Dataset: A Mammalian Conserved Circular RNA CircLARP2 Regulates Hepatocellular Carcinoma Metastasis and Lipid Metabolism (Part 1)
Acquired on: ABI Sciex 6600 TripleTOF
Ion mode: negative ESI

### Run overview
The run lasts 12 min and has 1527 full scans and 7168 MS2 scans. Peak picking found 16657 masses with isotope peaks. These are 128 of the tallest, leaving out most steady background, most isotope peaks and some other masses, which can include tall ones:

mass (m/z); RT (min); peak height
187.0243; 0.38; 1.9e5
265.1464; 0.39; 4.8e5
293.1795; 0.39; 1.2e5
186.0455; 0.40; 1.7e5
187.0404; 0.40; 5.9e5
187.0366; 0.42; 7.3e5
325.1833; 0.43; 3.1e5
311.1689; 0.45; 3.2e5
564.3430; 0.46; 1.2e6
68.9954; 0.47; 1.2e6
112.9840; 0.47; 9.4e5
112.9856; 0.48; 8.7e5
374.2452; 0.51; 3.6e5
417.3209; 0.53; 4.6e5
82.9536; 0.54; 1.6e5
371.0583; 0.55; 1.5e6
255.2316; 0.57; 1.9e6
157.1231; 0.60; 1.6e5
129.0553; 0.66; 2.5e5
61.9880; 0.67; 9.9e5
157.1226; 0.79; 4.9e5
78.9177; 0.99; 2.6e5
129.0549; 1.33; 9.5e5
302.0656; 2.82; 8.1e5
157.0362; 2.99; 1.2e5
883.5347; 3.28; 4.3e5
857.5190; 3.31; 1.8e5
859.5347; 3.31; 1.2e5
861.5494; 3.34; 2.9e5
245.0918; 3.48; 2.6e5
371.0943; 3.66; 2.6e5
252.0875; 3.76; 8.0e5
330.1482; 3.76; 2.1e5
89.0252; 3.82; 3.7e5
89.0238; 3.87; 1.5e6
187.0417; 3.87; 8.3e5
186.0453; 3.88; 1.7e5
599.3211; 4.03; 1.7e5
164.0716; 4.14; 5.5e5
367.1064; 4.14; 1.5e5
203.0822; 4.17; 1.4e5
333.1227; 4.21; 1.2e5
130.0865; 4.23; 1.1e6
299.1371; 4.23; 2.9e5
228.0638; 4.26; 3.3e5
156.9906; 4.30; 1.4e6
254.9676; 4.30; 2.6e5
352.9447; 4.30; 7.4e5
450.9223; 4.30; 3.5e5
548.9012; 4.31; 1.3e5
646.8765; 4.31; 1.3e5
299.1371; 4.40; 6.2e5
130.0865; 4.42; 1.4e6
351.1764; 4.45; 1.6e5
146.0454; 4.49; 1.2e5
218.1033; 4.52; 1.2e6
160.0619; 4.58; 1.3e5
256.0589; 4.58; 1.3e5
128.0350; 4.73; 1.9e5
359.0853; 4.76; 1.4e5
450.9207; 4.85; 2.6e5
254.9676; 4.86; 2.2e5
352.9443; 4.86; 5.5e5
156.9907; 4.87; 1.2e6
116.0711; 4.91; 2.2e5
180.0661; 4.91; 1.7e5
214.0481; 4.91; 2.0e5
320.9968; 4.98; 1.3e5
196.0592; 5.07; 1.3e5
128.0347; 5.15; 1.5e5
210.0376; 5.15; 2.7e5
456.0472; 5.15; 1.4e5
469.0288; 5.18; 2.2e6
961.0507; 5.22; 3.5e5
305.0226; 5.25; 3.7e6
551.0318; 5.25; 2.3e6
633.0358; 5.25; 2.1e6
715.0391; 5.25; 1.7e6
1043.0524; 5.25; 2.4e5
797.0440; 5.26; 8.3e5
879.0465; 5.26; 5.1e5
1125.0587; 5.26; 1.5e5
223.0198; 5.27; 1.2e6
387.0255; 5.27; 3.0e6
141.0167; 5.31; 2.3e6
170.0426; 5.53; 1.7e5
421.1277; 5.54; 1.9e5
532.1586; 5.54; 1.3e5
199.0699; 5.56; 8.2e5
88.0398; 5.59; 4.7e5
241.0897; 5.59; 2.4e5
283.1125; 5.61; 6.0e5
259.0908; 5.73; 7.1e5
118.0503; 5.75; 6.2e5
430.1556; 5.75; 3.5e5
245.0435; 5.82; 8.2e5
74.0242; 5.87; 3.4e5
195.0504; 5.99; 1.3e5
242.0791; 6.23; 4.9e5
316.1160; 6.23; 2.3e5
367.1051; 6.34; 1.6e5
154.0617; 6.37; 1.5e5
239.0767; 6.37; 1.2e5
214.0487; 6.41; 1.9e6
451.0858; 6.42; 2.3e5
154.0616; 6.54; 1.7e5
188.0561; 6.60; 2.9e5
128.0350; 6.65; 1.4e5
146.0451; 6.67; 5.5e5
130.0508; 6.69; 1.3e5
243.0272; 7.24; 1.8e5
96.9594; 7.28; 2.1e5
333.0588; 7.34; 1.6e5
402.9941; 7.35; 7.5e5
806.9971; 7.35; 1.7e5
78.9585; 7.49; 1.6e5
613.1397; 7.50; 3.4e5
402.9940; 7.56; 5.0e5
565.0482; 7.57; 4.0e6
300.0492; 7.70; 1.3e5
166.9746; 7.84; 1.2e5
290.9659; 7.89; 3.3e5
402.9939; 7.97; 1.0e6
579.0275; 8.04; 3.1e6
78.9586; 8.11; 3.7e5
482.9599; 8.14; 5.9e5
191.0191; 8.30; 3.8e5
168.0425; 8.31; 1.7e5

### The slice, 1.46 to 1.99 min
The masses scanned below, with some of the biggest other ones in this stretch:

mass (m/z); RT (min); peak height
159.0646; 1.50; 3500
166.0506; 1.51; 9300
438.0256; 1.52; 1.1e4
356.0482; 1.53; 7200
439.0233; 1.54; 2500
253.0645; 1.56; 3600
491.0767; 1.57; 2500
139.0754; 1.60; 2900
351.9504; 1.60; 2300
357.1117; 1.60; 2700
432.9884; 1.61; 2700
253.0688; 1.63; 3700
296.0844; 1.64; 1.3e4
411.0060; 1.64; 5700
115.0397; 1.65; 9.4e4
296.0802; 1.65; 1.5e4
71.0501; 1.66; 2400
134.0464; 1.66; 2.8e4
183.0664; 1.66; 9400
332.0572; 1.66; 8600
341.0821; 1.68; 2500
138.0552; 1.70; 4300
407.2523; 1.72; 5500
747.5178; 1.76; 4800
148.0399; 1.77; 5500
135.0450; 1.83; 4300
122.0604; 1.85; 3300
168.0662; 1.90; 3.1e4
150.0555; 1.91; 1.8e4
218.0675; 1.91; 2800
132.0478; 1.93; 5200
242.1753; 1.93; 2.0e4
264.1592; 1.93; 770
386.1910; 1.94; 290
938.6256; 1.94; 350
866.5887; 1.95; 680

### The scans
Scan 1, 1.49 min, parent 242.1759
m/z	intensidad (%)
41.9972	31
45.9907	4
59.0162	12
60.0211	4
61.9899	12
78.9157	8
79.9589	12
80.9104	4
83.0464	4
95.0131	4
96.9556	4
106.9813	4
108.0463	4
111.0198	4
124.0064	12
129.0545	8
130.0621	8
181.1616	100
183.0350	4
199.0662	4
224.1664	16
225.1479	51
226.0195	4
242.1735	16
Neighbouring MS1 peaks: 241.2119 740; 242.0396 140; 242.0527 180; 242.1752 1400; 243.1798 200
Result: Ion formula C13H24NO3-; adduct and structure open. A better scan would help confirm this. Some main peaks are unassigned, so the spectrum may be mixed.

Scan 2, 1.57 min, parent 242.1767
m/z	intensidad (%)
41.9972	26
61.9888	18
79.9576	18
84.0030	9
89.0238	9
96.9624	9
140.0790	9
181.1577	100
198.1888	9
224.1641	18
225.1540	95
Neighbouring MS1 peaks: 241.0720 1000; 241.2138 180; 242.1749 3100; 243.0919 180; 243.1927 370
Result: Ion formula C13H24NO3-; adduct and structure open.

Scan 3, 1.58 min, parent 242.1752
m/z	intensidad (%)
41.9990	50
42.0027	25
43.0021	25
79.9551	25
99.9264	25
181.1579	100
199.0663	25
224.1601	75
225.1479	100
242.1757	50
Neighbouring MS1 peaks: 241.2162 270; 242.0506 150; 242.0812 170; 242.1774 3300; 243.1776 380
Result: Ion formula C13H24NO3-; adduct and structure open. A better scan would help confirm this. Some main peaks are unassigned, so the spectrum may be mixed.

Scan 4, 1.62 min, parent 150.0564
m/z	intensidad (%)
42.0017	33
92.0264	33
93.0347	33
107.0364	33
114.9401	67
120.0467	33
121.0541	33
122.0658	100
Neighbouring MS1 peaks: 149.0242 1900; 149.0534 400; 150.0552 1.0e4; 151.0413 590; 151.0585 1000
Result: Likely formula C8H9NO2 ([M-H]-, ion C8H8NO2-). Some main peaks are unassigned, so the spectrum may be mixed.

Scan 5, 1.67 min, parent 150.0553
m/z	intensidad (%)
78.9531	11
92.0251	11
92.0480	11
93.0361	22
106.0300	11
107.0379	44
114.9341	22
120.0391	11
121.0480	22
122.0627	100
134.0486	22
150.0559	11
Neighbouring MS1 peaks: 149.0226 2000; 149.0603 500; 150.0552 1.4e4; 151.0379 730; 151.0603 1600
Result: Likely formula C8H9NO2 ([M-H]-, ion C8H8NO2-).

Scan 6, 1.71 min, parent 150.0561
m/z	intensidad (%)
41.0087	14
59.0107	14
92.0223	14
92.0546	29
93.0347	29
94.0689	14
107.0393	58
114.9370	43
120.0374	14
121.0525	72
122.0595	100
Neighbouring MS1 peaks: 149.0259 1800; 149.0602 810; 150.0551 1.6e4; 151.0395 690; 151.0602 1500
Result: Likely formula C8H9NO2 ([M-H]-, ion C8H8NO2-).

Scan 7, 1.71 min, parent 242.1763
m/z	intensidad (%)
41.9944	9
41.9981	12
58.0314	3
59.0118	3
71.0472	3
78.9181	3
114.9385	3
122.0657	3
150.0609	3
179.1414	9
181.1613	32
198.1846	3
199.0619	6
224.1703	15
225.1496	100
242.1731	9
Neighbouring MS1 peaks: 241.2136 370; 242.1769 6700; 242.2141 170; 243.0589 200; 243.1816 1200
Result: Likely formula C13H25NO3 ([M-H]-, ion C13H24NO3-). Estimated probability 0.92. Class: Fatty Acyls. A better scan would help confirm this.
Peak assignments:
- 242.1731 C13H24NO3- (precursor)
- 225.1496 C13H21O3- loss of NH3
- 41.9981 CNO-
Structure candidates for C13H25NO3 [M-H]-, most likely first:
- 14% 13-amino-13-oxotridecanoic acid, NC(=O)CCCCCCCCCCCC(=O)O (in silico)
- 86% something else

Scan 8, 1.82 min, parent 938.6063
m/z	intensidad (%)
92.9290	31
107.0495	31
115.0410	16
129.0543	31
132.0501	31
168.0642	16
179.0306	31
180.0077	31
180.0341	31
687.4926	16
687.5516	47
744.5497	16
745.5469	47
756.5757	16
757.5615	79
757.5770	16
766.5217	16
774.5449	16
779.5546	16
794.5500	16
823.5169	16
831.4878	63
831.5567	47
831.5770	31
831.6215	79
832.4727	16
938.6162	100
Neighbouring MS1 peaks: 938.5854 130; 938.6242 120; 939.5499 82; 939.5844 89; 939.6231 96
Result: Ion formula probably C51H89NO12P-. This ion alone may not settle the call. Estimated probability 0.57.
Peak assignments:
- 938.6162 C51H89NO12P- (precursor)
- 831.5770 C45H84O11P- loss of C6H5NO
- 823.5169 C45H76O11P- loss of C6H13NO
- 766.5217 C39H77NO11P- loss of C12H12O
- 687.4926 C38H72O8P-
- 129.0543 C6H9O3-
- 115.0410 C5H7O3-
- 107.0495 C7H7O-

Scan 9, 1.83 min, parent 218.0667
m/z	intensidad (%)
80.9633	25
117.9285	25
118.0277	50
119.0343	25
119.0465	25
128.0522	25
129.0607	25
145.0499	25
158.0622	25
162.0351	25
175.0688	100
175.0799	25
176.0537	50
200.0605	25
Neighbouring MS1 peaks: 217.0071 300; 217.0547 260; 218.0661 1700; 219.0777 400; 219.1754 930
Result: Ion formula probably C9H8N5O2-. A better scan would help confirm this. Some main peaks are unassigned, so the spectrum may be mixed.

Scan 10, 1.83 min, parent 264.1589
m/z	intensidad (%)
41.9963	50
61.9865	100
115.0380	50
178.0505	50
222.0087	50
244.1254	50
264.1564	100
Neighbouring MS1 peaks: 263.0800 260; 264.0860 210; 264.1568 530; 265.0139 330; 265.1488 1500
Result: Comes out with scan 7, and together they fit one molecule, C13H25NO3, as [M-H]- there and [M+Na-2H]- here. The ion is then C13H23NNaO3-.

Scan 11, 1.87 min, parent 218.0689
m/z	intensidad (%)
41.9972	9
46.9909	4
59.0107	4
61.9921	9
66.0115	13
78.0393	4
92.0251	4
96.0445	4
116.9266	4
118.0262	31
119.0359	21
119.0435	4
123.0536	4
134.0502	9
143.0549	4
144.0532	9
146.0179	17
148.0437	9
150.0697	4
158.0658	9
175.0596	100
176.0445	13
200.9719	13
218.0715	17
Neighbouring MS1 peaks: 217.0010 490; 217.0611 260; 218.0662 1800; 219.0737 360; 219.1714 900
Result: Ion formula probably C9H8N5O2-. Some main peaks are unassigned, so the spectrum may be mixed.

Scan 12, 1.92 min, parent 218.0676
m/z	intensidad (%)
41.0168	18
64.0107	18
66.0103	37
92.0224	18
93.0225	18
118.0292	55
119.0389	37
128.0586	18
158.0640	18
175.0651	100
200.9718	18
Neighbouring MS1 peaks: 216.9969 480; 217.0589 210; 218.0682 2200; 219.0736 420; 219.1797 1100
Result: Ion formula probably C9H8N5O2-. A better scan would help confirm this. Some main peaks are unassigned, so the spectrum may be mixed.

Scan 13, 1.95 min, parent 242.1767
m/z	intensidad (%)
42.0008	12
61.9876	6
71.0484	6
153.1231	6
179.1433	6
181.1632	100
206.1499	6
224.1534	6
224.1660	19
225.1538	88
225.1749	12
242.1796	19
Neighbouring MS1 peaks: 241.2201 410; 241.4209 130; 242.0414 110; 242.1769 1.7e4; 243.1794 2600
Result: Ion formula probably C13H24NO3-. The call may need more than this one scan.

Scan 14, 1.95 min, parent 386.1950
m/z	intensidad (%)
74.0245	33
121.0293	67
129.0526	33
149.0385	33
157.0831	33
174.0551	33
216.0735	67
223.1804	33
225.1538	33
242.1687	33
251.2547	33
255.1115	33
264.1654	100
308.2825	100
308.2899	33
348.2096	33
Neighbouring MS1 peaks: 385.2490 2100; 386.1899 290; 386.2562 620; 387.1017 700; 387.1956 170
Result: Ion formula probably C22H28NO5-. A better scan would help confirm this. Some main peaks are unassigned, so the spectrum may be mixed.

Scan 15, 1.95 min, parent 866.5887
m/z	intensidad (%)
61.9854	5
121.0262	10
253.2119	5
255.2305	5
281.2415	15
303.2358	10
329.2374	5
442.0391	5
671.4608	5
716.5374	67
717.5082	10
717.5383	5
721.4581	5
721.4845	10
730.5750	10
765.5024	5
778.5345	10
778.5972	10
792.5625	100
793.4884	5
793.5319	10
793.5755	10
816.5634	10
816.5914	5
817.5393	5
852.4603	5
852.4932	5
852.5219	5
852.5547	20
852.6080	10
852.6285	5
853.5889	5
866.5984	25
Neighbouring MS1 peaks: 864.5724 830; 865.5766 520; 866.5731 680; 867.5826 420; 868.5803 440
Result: Ion formula probably C48H85NO10P-.

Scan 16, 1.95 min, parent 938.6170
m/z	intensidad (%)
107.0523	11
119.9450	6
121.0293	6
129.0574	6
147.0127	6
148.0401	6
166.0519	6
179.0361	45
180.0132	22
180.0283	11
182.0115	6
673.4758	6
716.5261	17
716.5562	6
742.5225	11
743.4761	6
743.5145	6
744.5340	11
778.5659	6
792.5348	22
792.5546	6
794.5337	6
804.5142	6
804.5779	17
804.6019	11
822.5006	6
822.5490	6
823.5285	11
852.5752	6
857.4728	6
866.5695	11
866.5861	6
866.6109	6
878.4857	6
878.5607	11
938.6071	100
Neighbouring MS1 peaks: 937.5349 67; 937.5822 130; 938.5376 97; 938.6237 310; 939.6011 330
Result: Ion formula probably C51H89NO12P-. This ion alone may not settle the call. Estimated probability 0.67.
Peak assignments:
- 938.6071 C51H89NO12P- (precursor)
- 878.5607 C48H81NO11P- loss of C3H8O
- 866.5861 C48H85NO10P- loss of C3H4O2
- 866.5695 C51H81NO8P-
- 852.5752 C47H83NO10P- loss of C4H6O2
- 822.5006 C48H73NO8P-
- 804.5142 C45H75NO9P- loss of C6H14O3
- 794.5337 C44H77NO9P- loss of C7H12O3
- 792.5546 C45H79NO8P- loss of C6H10O4
- 716.5562 C40H79NO7P-
- 179.0361 C9H7O4-
- 166.0519 C8H8NO3-
- 148.0401 C8H6NO2-
- 121.0293 C7H5O2-

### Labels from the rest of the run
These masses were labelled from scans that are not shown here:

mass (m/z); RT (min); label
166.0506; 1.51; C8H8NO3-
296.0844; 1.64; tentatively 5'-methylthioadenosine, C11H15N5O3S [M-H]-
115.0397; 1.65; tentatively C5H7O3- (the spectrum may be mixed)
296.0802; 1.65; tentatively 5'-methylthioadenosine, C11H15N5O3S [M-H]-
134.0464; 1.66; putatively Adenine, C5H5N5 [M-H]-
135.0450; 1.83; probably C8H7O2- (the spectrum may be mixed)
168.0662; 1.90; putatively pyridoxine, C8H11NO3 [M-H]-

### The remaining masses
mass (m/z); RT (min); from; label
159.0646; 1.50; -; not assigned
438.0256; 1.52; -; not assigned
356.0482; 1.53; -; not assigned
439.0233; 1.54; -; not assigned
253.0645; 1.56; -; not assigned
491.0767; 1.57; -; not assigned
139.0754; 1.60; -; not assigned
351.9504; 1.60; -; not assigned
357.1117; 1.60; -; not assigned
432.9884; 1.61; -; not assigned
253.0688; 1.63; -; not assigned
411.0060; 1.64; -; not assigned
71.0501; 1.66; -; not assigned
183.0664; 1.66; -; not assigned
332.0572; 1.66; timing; probably [M+Cl]- of the molecule that gives 296.0802 (tentatively 5'-methylthioadenosine)
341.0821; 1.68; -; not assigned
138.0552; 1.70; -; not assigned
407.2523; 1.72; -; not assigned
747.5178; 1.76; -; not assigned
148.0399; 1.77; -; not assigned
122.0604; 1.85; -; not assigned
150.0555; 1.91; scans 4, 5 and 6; probably C8H9NO2 [M-H]- (the spectrum may be mixed)
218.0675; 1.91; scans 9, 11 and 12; tentatively C9H8N5O2- (the spectrum may be mixed)
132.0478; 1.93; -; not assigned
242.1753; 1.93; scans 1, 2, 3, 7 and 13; probably C13H25NO3 [M-H]-
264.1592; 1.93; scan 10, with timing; probably [M+Na-2H]- of the molecule that gives 242.1753 (C13H25NO3)
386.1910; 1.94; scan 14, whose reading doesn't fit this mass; not assigned
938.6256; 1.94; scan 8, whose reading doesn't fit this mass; not assigned
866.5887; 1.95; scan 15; tentatively C48H85NO10P-

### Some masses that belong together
- At 1.65 min, 2 masses probably come from one molecule, tentatively 5'-methylthioadenosine (C11H15N5O3S): 296.0802 [M-H]- and 332.0572 [M+Cl]-.
- At 1.93 min, 2 masses probably come from one molecule, C13H25NO3: 242.1753 [M-H]- and 264.1592 [M+Na-2H]-.